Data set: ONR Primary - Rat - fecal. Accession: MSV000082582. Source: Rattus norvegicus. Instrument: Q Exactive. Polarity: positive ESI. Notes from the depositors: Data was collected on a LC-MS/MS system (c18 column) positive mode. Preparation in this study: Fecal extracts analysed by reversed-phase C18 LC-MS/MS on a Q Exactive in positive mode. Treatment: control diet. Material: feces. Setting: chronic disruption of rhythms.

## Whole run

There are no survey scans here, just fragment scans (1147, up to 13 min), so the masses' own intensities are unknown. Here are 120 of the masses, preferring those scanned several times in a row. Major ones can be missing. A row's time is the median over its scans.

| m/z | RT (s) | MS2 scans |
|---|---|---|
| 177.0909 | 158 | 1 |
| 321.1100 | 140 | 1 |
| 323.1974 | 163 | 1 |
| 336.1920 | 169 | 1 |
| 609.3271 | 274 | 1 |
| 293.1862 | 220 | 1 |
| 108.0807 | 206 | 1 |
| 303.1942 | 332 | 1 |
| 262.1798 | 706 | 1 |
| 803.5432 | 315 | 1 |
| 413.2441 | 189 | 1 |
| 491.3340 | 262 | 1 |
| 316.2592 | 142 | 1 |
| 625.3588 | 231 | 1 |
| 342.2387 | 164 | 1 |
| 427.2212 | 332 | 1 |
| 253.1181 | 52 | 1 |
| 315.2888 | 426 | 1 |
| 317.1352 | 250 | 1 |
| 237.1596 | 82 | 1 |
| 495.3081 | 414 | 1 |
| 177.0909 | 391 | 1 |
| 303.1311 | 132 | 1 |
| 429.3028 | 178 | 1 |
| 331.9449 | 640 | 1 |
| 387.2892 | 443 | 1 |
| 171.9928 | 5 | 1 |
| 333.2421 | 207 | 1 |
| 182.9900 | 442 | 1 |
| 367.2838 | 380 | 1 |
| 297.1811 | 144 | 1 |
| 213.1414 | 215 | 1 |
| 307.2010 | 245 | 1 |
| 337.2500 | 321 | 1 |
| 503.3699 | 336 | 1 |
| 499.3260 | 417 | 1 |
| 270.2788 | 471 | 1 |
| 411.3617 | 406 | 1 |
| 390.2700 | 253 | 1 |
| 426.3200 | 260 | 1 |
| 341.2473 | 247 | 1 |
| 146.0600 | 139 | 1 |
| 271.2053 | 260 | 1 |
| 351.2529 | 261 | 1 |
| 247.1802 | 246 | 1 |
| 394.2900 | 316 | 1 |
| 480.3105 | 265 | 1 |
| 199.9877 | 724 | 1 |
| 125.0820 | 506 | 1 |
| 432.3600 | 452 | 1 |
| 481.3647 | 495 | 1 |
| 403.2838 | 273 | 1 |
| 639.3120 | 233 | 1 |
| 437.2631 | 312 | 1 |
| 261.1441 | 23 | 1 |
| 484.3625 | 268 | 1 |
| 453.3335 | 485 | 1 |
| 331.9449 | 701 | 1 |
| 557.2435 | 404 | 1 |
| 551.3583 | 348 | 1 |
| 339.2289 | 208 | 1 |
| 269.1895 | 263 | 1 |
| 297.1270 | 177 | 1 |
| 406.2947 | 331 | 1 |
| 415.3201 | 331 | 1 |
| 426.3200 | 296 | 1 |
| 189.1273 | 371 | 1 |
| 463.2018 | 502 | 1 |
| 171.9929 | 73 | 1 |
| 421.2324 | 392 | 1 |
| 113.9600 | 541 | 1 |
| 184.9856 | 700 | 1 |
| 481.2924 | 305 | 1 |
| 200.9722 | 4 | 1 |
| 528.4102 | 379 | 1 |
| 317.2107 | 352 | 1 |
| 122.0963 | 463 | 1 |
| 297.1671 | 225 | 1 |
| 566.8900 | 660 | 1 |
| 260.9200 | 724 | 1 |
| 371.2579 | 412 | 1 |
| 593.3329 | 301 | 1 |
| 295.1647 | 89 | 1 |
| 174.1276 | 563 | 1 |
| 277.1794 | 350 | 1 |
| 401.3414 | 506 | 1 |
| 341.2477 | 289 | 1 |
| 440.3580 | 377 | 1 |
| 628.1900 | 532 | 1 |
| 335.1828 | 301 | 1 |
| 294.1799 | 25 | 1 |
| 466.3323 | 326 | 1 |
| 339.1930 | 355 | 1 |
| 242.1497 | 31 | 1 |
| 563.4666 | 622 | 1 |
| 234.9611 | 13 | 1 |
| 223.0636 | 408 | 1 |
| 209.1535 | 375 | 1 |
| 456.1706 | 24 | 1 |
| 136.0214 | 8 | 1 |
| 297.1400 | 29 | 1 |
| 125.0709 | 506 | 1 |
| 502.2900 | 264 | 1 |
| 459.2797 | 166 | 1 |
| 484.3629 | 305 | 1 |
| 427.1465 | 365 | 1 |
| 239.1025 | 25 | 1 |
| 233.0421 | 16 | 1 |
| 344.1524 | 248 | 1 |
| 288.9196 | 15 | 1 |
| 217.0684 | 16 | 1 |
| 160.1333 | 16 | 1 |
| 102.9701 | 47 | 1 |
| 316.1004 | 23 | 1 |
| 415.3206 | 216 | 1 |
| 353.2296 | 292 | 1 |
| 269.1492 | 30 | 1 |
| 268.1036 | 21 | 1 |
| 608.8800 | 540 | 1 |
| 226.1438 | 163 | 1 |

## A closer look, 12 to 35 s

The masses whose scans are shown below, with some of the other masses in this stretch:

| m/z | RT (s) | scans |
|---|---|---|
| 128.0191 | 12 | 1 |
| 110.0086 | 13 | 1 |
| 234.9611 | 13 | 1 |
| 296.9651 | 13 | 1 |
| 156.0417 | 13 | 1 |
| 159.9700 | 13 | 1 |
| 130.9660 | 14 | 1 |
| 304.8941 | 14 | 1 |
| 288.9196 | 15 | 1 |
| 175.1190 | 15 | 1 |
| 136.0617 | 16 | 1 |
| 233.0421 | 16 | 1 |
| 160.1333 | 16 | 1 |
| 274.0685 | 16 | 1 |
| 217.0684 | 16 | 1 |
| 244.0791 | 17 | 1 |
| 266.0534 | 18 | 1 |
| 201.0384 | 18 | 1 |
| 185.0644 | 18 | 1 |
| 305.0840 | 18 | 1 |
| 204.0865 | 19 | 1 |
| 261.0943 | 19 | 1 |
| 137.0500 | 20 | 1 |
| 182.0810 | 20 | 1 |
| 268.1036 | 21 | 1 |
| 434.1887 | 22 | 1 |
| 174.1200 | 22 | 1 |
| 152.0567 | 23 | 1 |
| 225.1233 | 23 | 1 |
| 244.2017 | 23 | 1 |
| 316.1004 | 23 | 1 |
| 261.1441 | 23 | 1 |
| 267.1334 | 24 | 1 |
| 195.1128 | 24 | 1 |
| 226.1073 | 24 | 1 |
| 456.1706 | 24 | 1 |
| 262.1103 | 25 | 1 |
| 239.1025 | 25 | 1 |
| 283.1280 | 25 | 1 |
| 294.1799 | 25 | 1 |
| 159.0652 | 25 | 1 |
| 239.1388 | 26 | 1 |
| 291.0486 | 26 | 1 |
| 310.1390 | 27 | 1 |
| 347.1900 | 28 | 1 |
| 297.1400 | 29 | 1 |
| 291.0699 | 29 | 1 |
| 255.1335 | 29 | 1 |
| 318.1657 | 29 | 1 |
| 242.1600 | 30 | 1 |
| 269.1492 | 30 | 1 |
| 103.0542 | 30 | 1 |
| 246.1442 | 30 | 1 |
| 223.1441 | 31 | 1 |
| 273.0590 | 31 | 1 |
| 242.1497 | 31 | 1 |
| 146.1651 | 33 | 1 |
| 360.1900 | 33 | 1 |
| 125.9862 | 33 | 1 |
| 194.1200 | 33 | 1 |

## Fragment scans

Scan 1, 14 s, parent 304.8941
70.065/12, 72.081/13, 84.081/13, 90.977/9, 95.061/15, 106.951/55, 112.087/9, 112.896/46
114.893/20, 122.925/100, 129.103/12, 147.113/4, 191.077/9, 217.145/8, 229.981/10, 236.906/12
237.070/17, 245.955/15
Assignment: Reads as inorganic or metal-containing ion. A better scan would help confirm this. (p = 0.74)

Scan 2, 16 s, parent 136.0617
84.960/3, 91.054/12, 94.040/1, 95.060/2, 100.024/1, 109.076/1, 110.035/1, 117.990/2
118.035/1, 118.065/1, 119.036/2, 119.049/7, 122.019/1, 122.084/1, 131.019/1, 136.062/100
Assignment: Composition C5H6N5+; not identified further.

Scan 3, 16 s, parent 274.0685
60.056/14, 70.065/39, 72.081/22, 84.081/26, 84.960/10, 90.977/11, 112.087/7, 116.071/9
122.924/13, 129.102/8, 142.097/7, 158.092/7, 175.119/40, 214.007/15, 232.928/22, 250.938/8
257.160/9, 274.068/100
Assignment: Small ions: 158.092 C6H12N3O2+, 142.097 C6H12N3O+, 129.102 C6H13N2O+, 116.071 C5H10NO2+, 112.087 C5H10N3+, 84.081 C5H10N+, 72.081 C4H10N+, 70.065 C4H8N+.

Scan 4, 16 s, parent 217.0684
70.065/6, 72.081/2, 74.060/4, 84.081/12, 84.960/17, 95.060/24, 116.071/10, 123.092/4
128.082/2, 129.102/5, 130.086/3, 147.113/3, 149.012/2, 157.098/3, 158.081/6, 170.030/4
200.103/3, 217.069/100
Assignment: Small ions: 95.060 C5H7N2+, 74.060 C3H8NO+, 70.065 C4H8N+.

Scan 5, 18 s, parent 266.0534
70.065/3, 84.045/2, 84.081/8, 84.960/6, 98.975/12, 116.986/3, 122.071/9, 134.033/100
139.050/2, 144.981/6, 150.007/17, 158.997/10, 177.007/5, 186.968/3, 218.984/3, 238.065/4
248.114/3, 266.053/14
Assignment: Ion C9H13KN3O4+, likely [M+K]+ of C9H13N3O4; structure open. (p = 0.80).
Peak formulas, by exact mass: 266.053: C9H13KN3O4+ precursor | 177.007: C6H6KN2O2+ (C3H7NO2 lost) | 150.007: C4H5KN3O+ (C5H8O3 lost) | 122.071: C6H8N3+ (C3H5KO4 lost) | 84.081: C5H10N+ (C4H3KN2O4 lost)
Candidates for C9H13N3O4 [M+K]+, with the chance of each: Deoxycytidine, N=c1ccn(C2CC(O)C(CO)O2)c(O)n1 (26%) | none of these (74%)

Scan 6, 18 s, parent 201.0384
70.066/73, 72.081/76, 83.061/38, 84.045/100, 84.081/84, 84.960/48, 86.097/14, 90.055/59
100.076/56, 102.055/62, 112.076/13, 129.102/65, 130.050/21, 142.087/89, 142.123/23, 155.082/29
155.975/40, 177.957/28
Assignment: Not annotated.

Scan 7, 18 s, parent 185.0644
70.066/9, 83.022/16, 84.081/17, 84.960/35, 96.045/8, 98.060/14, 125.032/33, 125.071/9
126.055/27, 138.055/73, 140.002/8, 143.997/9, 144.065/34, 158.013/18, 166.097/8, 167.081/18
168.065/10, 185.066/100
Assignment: Unknown.

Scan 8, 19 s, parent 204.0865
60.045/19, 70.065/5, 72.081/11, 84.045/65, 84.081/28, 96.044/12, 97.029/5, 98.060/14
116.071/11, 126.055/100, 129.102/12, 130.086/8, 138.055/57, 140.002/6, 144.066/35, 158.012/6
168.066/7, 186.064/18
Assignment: [M+H-H2O]+ of C8H15NO6; probably N-acetylglucosamine, CC(=O)NC1C(O)OC(CO)C(O)C1O or a near isomer. (p = 0.75).
Peak formulas, by exact mass: 168.066: C8H10NO3+ (2 H2O lost) | 144.066: C6H10NO3+ (C2H4O2 lost) | 138.055: C7H8NO2+ | 130.086: C6H12NO2+ (C2H2O3 lost) | 126.055: C6H8NO2+ (C2H6O3 lost) | 116.071: C5H10NO2+ (C3H4O3 lost) | 98.060: C5H8NO+ (C3H6O4 lost) | 97.029: C5H5O2+ (C3H9NO3 lost) | 96.044: C5H6NO+ (C3H8O4 lost) | 84.081: C5H10N+ (C3H4O5 lost) | 84.045: C4H6NO+ (C4H8O4 lost) | 72.081: C4H10N+ (C4H4O5 lost) | 70.065: C4H8N+ (C4H6O5 lost) | 60.045: C2H6NO+ (C6H8O4 lost)
Candidates for C8H15NO6 [M+H-H2O]+, with the chance of each: N-acetylglucosamine, CC(=O)NC1C(O)OC(CO)C(O)C1O (44%) | N-Acetyl-D-Mannosamine, CC(=O)NC(C=O)C(O)C(O)C(O)CO (5%) | none of these (51%)

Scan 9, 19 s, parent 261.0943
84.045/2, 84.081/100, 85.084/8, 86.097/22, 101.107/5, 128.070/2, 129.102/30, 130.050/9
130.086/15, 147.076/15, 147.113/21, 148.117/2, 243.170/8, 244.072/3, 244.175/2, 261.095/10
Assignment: Small ions: 130.086 C6H12NO2+, 130.050 C5H8NO3+, 129.102 C6H13N2O+, 86.097 C5H12N+, 84.081 C5H10N+.

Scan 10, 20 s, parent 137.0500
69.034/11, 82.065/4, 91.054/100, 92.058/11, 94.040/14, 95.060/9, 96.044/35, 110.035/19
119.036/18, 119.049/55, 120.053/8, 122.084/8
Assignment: No annotation.

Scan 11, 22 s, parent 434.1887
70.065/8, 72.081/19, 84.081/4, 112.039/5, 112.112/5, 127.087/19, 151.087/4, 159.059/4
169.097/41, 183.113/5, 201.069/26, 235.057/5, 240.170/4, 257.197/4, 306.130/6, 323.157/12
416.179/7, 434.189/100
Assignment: Ion C17H32N5O4S2+, likely [M+H]+ of C17H31N5O4S2; structure open. (p = 0.87).
Peak formulas, by exact mass: 434.189: C17H32N5O4S2+ precursor | 416.179: C17H30N5O3S2+ (H2O lost) | 323.157: C12H27N4O2S2+ (C5H5NO2 lost) | 306.130: C12H24N3O2S2+ (C5H8N2O2 lost) | 257.197: C12H25N4O2+ (C5H7NO2S2 lost) | 240.170: C12H22N3O2+ (C5H10N2O2S2 lost) | 183.113: C9H15N2O2+ | 169.097: C8H13N2O2+ | 159.059: C6H11N2OS+ | 151.087: C8H11N2O+ | 127.087: C6H11N2O+ | 112.112: C7H14N+ | 112.039: C5H6NO2+ | 84.081: C5H10N+ | 72.081: C4H10N+ | 70.065: C4H8N+

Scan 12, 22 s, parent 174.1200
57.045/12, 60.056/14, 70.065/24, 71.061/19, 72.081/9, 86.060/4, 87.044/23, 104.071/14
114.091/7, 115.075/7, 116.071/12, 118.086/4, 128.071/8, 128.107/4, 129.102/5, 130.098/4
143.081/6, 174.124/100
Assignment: Not annotated.

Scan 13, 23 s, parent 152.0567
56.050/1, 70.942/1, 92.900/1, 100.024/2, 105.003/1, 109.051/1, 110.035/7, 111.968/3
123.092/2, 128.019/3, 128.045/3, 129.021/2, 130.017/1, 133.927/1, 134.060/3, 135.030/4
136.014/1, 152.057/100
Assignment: Composition C5H6N5O+; not identified further. A better scan would help confirm this.

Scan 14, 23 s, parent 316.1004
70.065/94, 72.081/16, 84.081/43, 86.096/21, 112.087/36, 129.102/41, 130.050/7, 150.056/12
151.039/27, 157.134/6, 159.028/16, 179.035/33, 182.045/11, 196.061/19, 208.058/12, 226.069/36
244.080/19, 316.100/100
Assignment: Tentatively N-Acetylmuramic Acid, CC(=O)NC1C(O)OC(CO)C(O)C1OC(C)C(=O)O or a related isomer (C11H19NO8, [M+Na]+). A better scan would help confirm this. (p = 0.65).
Peak formulas, by exact mass: 316.100: C11H19NNaO8+ precursor | 244.080: C8H15NNaO6+ (C3H4O2 lost) | 226.069: C8H13NNaO5+ (C3H6O3 lost) | 208.058: C8H11NNaO4+ (C3H8O4 lost) | 196.061: C9H10NO4+ | 182.045: C8H8NO4+ | 179.035: C9H7O4+ | 159.028: C6H7O5+ (C5H12NNaO3 lost) | 151.039: C8H7O3+ | 150.056: C8H8NO2+ | 130.050: C5H8NO3+ (C6H11NaO5 lost) | 86.096: C5H12N+ | 84.081: C5H10N+ | 72.081: C4H10N+ | 70.065: C4H8N+
Candidates for C11H19NO8 [M+Na]+, with the chance of each: N-Acetylmuramic Acid, CC(=O)NC1C(O)OC(CO)C(O)C1OC(C)C(=O)O (41%) | none of these (59%)

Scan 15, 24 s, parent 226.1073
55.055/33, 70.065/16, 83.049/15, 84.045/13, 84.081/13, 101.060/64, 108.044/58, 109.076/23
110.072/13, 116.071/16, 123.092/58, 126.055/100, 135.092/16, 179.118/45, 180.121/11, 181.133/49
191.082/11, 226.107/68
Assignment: Ion C11H16NO4+, likely [M+H]+ of C11H15NO4; structure open. (p = 0.78).
Peak formulas, by exact mass: 226.107: C11H16NO4+ precursor | 126.055: C6H8NO2+ (C5H8O2 lost) | 116.071: C5H10NO2+ (C6H6O2 lost) | 108.044: C6H6NO+ (C5H10O3 lost) | 101.060: C5H9O2+ (C6H7NO2 lost) | 84.081: C5H10N+ (C6H6O4 lost) | 84.045: C4H6NO+ (C7H10O3 lost) | 83.049: C5H7O+ (C6H9NO3 lost) | 70.065: C4H8N+ (C7H8O4 lost) | 55.055: C4H7+ (C7H9NO4 lost)
Candidates for C11H15NO4 [M+H]+, with the chance of each: 5-(3-hydroxy-2-methyl-4-oxo-1-pyridinyl)pentanoic acid, Cc1c(O)c(=O)ccn1CCCCC(=O)O (24%) | none of these (76%)

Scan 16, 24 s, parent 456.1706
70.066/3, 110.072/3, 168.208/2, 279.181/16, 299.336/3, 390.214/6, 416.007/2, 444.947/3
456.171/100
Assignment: Elutes with scan 11, and the two masses fit one molecule, C17H31N5O4S2, as [M+H]+ there and [M+Na]+ here. So this ion is probably C17H31N5NaO4S2+.
Peak formulas, by exact mass: 456.171: C17H31N5NaO4S2+ precursor | 110.072: C5H8N3+ | 70.066: C4H8N+

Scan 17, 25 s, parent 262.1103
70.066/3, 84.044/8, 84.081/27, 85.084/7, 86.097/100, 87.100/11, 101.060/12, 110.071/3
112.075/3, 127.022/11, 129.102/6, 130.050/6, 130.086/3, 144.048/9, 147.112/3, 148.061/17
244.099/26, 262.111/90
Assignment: Tentative composition C11H20NO4S+. A better scan would help confirm this. (p = 0.75).
Peak formulas, by exact mass: 262.111: C11H20NO4S+ precursor | 148.061: C5H10NO4+ (C6H10S lost) | 144.048: C6H10NOS+ (C5H10O3 lost) | 130.050: C5H8NO3+ (C6H12OS lost) | 127.022: C6H7OS+ (C5H13NO3 lost) | 101.060: C5H9O2+ (C6H11NO2S lost) | 86.097: C5H12N+ (C6H8O4S lost) | 84.081: C5H10N+ (C6H10O4S lost) | 84.044: C4H6NO+ (C7H14O3S lost)

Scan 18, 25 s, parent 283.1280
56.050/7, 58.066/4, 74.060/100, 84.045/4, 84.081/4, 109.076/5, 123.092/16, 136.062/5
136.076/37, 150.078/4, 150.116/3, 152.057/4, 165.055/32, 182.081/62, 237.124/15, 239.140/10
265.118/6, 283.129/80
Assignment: [M+H]+ of C13H18N2O5; probably Thr-Tyr, CC(O)C(N)C(=O)NC(Cc1ccc(O)cc1)C(=O)O or a near isomer. (p = 0.75). Class: Carboxylic acids and derivatives.
Peak formulas, by exact mass: 283.129: C13H19N2O5+ precursor | 265.118: C13H17N2O4+ (H2O lost) | 239.140: C12H19N2O3+ (CO2 lost) | 237.124: C12H17N2O3+ (CH2O2 lost) | 182.081: C9H12NO3+ (C4H7NO2 lost) | 165.055: C9H9O3+ (C4H10N2O2 lost) | 136.076: C8H10NO+ (C5H9NO4 lost) | 123.092: C7H11N2+ (C6H8O5 lost) | 109.076: C6H9N2+ (C7H10O5 lost) | 84.081: C5H10N+ (C8H9NO5 lost) | 74.060: C3H8NO+ | 56.050: C3H6N+

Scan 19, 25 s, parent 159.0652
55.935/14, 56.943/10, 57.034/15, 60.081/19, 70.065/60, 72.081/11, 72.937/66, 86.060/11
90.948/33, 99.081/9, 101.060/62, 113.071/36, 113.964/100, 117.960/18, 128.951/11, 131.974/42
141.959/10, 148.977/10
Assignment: Small ions: 113.071 C5H9N2O+, 101.060 C5H9O2+, 99.081 C6H11O+, 86.060 C4H8NO+, 57.034 C3H5O+.

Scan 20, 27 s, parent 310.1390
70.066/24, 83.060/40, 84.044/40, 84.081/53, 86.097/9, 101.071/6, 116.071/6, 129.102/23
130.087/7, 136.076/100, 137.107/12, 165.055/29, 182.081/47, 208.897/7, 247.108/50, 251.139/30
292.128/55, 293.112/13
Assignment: Tentatively Gln-Tyr, NC(=O)CCC(N)C(=O)NC(Cc1ccc(O)cc1)C(=O)O or a related isomer (C14H19N3O5, [M+H]+). (p = 0.55). Class: Carboxylic acids and derivatives.
Peak formulas, by exact mass: 293.112: C14H17N2O5+ (NH3 lost) | 292.128: C14H18N3O4+ (H2O lost) | 251.139: C13H19N2O3+ (CHNO2 lost) | 247.108: C13H15N2O3+ (CH5NO2 lost) | 182.081: C9H12NO3+ (C5H8N2O2 lost) | 165.055: C9H9O3+ (C5H11N3O2 lost) | 137.107: C8H13N2+ (C6H7NO5 lost) | 136.076: C8H10NO+ (C6H10N2O4 lost) | 130.087: C6H12NO2+ (C8H8N2O3 lost) | 129.102: C6H13N2O+ (C8H7NO4 lost) | 116.071: C5H10NO2+ (C9H10N2O3 lost) | 101.071: C4H9N2O+ | 86.097: C5H12N+ | 84.081: C5H10N+ | 84.044: C4H6NO+ | 83.060: C4H7N2+ | 70.066: C4H8N+

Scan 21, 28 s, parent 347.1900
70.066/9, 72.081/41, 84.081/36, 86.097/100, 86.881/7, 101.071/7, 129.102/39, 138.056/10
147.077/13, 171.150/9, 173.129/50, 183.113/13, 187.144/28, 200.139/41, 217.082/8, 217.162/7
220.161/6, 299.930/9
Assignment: Small ions: 173.129 C8H17N2O2+, 147.077 C5H11N2O3+, 138.056 C7H8NO2+, 129.102 C6H13N2O+, 101.071 C4H9N2O+, 86.097 C5H12N+, 84.081 C5H10N+, 72.081 C4H10N+, 70.066 C4H8N+.

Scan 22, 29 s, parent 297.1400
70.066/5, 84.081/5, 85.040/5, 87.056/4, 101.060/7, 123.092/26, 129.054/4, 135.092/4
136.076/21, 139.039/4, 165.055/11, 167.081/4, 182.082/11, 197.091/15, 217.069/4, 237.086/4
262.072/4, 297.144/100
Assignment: Small ions: 136.076 C8H10NO+, 135.092 C8H11N2+, 123.092 C7H11N2+, 87.056 C3H7N2O+, 85.040 C3H5N2O+, 84.081 C5H10N+, 70.066 C4H8N+.

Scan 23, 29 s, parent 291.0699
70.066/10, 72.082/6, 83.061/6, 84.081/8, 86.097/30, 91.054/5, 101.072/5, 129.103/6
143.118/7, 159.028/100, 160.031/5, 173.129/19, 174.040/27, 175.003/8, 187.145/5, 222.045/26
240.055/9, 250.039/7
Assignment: Ion C10H12N4NaO5+, likely [M+Na]+ of C10H12N4O5; structure open. (p = 0.70).
Peak formulas, by exact mass: 174.040: C6H8NO5+ (C4H4N3Na lost) | 159.028: C5H4N4NaO+ (C5H8O4 lost) | 101.072: C4H9N2O+ (C6H3N2NaO4 lost) | 91.054: C7H7+ | 84.081: C5H10N+ | 83.061: C4H7N2+ | 72.082: C4H10N+ | 70.066: C4H8N+
Candidates for C10H12N4O5 [M+Na]+, with the chance of each: Inosine, O=c1nc[nH]c2c1ncn2C1OC(CO)C(O)C1O (23%) | none of these (77%)

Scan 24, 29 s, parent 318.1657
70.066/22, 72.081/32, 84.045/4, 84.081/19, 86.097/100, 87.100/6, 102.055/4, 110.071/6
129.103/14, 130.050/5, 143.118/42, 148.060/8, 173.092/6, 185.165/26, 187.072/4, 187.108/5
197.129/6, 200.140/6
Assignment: Tentatively Leu-Gly-Glu, CC(C)CC(N)C(=O)NCC(=O)NC(CCC(=O)O)C(=O)O or a related isomer (C13H23N3O6, [M+H]+). (p = 0.51). Class: Polypeptides.
Peak formulas, by exact mass: 200.140: C9H18N3O2+ (C4H6O4 lost) | 197.129: C10H17N2O2+ (C3H7NO4 lost) | 187.108: C8H15N2O3+ (C5H9NO3 lost) | 187.072: C7H11N2O4+ (C6H13NO2 lost) | 185.165: C10H21N2O+ (C3H3NO5 lost) | 173.092: C7H13N2O3+ (C6H11NO3 lost) | 148.060: C5H10NO4+ (C8H14N2O2 lost) | 143.118: C7H15N2O+ (C6H9NO5 lost) | 130.050: C5H8NO3+ (C8H16N2O3 lost) | 129.103: C6H13N2O+ (C7H11NO5 lost) | 110.071: C5H8N3+ | 102.055: C4H8NO2+ | 86.097: C5H12N+ | 84.081: C5H10N+ | 84.045: C4H6NO+ | 72.081: C4H10N+ | 70.066: C4H8N+

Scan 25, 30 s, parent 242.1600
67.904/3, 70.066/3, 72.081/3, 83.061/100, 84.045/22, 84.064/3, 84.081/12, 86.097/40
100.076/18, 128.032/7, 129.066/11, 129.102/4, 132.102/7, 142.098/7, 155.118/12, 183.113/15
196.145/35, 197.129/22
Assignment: Formula candidates: C10H20N5O2+ 0.16. Small ions: 155.118 C8H15N2O+, 129.066 C5H9N2O2+, 83.061 C4H7N2+.

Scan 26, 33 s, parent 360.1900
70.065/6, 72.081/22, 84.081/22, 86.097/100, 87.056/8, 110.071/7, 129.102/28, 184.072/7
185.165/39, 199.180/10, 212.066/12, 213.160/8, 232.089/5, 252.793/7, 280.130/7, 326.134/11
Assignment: Formula candidates: C19H26N3O4+ 0.08. Small ions: 129.102 C6H13N2O+, 110.071 C5H8N3+, 87.056 C3H7N2O+, 86.097 C5H12N+, 84.081 C5H10N+, 72.081 C4H10N+, 70.065 C4H8N+.

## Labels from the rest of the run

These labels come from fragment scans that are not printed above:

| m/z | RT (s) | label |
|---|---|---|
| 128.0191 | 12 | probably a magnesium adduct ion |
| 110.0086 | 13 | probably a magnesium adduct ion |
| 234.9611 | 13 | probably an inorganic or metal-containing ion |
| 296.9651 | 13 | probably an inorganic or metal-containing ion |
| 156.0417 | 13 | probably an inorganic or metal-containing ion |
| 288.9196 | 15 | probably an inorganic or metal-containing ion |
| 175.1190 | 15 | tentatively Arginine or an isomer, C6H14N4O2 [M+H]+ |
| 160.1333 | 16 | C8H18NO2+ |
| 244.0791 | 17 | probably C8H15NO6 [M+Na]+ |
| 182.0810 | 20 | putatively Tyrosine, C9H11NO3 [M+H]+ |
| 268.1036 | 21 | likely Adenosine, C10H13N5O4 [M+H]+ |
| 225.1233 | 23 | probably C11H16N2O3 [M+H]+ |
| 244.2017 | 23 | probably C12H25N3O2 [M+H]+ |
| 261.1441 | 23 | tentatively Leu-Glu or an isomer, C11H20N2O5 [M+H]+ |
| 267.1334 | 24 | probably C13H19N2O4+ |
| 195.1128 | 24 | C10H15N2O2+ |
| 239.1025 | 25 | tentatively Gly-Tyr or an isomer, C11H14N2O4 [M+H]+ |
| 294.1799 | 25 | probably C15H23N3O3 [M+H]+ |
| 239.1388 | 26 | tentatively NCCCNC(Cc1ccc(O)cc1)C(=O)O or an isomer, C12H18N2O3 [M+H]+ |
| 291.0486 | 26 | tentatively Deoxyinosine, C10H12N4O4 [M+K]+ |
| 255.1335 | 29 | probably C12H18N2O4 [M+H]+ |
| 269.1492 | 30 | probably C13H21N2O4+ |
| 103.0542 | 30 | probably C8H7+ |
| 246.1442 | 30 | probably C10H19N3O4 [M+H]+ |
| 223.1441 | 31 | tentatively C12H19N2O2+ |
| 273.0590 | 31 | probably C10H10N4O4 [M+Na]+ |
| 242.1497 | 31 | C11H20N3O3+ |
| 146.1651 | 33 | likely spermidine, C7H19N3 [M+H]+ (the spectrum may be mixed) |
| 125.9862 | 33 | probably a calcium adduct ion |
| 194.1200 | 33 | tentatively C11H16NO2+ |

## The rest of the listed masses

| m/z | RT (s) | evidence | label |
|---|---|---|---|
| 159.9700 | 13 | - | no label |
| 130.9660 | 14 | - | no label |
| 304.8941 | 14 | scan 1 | probably an inorganic or metal-containing ion |
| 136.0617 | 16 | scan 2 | probably C5H6N5+ |
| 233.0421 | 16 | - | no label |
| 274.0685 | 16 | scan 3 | no label |
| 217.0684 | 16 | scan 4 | no label |
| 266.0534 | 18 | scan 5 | probably C9H13N3O4 [M+K]+ |
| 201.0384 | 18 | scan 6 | no label |
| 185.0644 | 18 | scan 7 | no label |
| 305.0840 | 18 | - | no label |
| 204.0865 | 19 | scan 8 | likely N-acetylglucosamine or an isomer, C8H15NO6 [M+H-H2O]+ |
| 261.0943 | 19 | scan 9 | no label |
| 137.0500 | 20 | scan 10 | no label |
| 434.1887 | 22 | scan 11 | probably C17H31N5O4S2 [M+H]+ |
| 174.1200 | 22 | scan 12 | no label |
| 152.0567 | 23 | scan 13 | probably C5H6N5O+ |
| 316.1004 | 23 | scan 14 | tentatively N-Acetylmuramic Acid or an isomer, C11H19NO8 [M+Na]+ |
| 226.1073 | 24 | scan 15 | probably C11H15NO4 [M+H]+ |
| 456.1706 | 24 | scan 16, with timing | probably [M+Na]+ of the molecule that gives 434.1887 (C17H31N5O4S2) |
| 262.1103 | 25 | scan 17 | tentatively C11H20NO4S+ |
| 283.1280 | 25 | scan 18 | likely Thr-Tyr or an isomer, C13H18N2O5 [M+H]+ |
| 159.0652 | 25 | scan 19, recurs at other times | no label (perhaps background, or a peak's tail) |
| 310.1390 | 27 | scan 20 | tentatively Gln-Tyr or an isomer, C14H19N3O5 [M+H]+ |
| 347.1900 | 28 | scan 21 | no label |
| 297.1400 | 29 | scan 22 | no label |
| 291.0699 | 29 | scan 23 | probably C10H12N4O5 [M+Na]+ |
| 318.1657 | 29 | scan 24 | tentatively Leu-Gly-Glu or an isomer, C13H23N3O6 [M+H]+ |
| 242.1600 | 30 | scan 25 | no label |
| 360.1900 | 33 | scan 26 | no label |

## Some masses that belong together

- At 22 s, 2 masses probably come from one molecule, C17H31N5O4S2: 434.1887 [M+H]+ and 456.1706 [M+Na]+.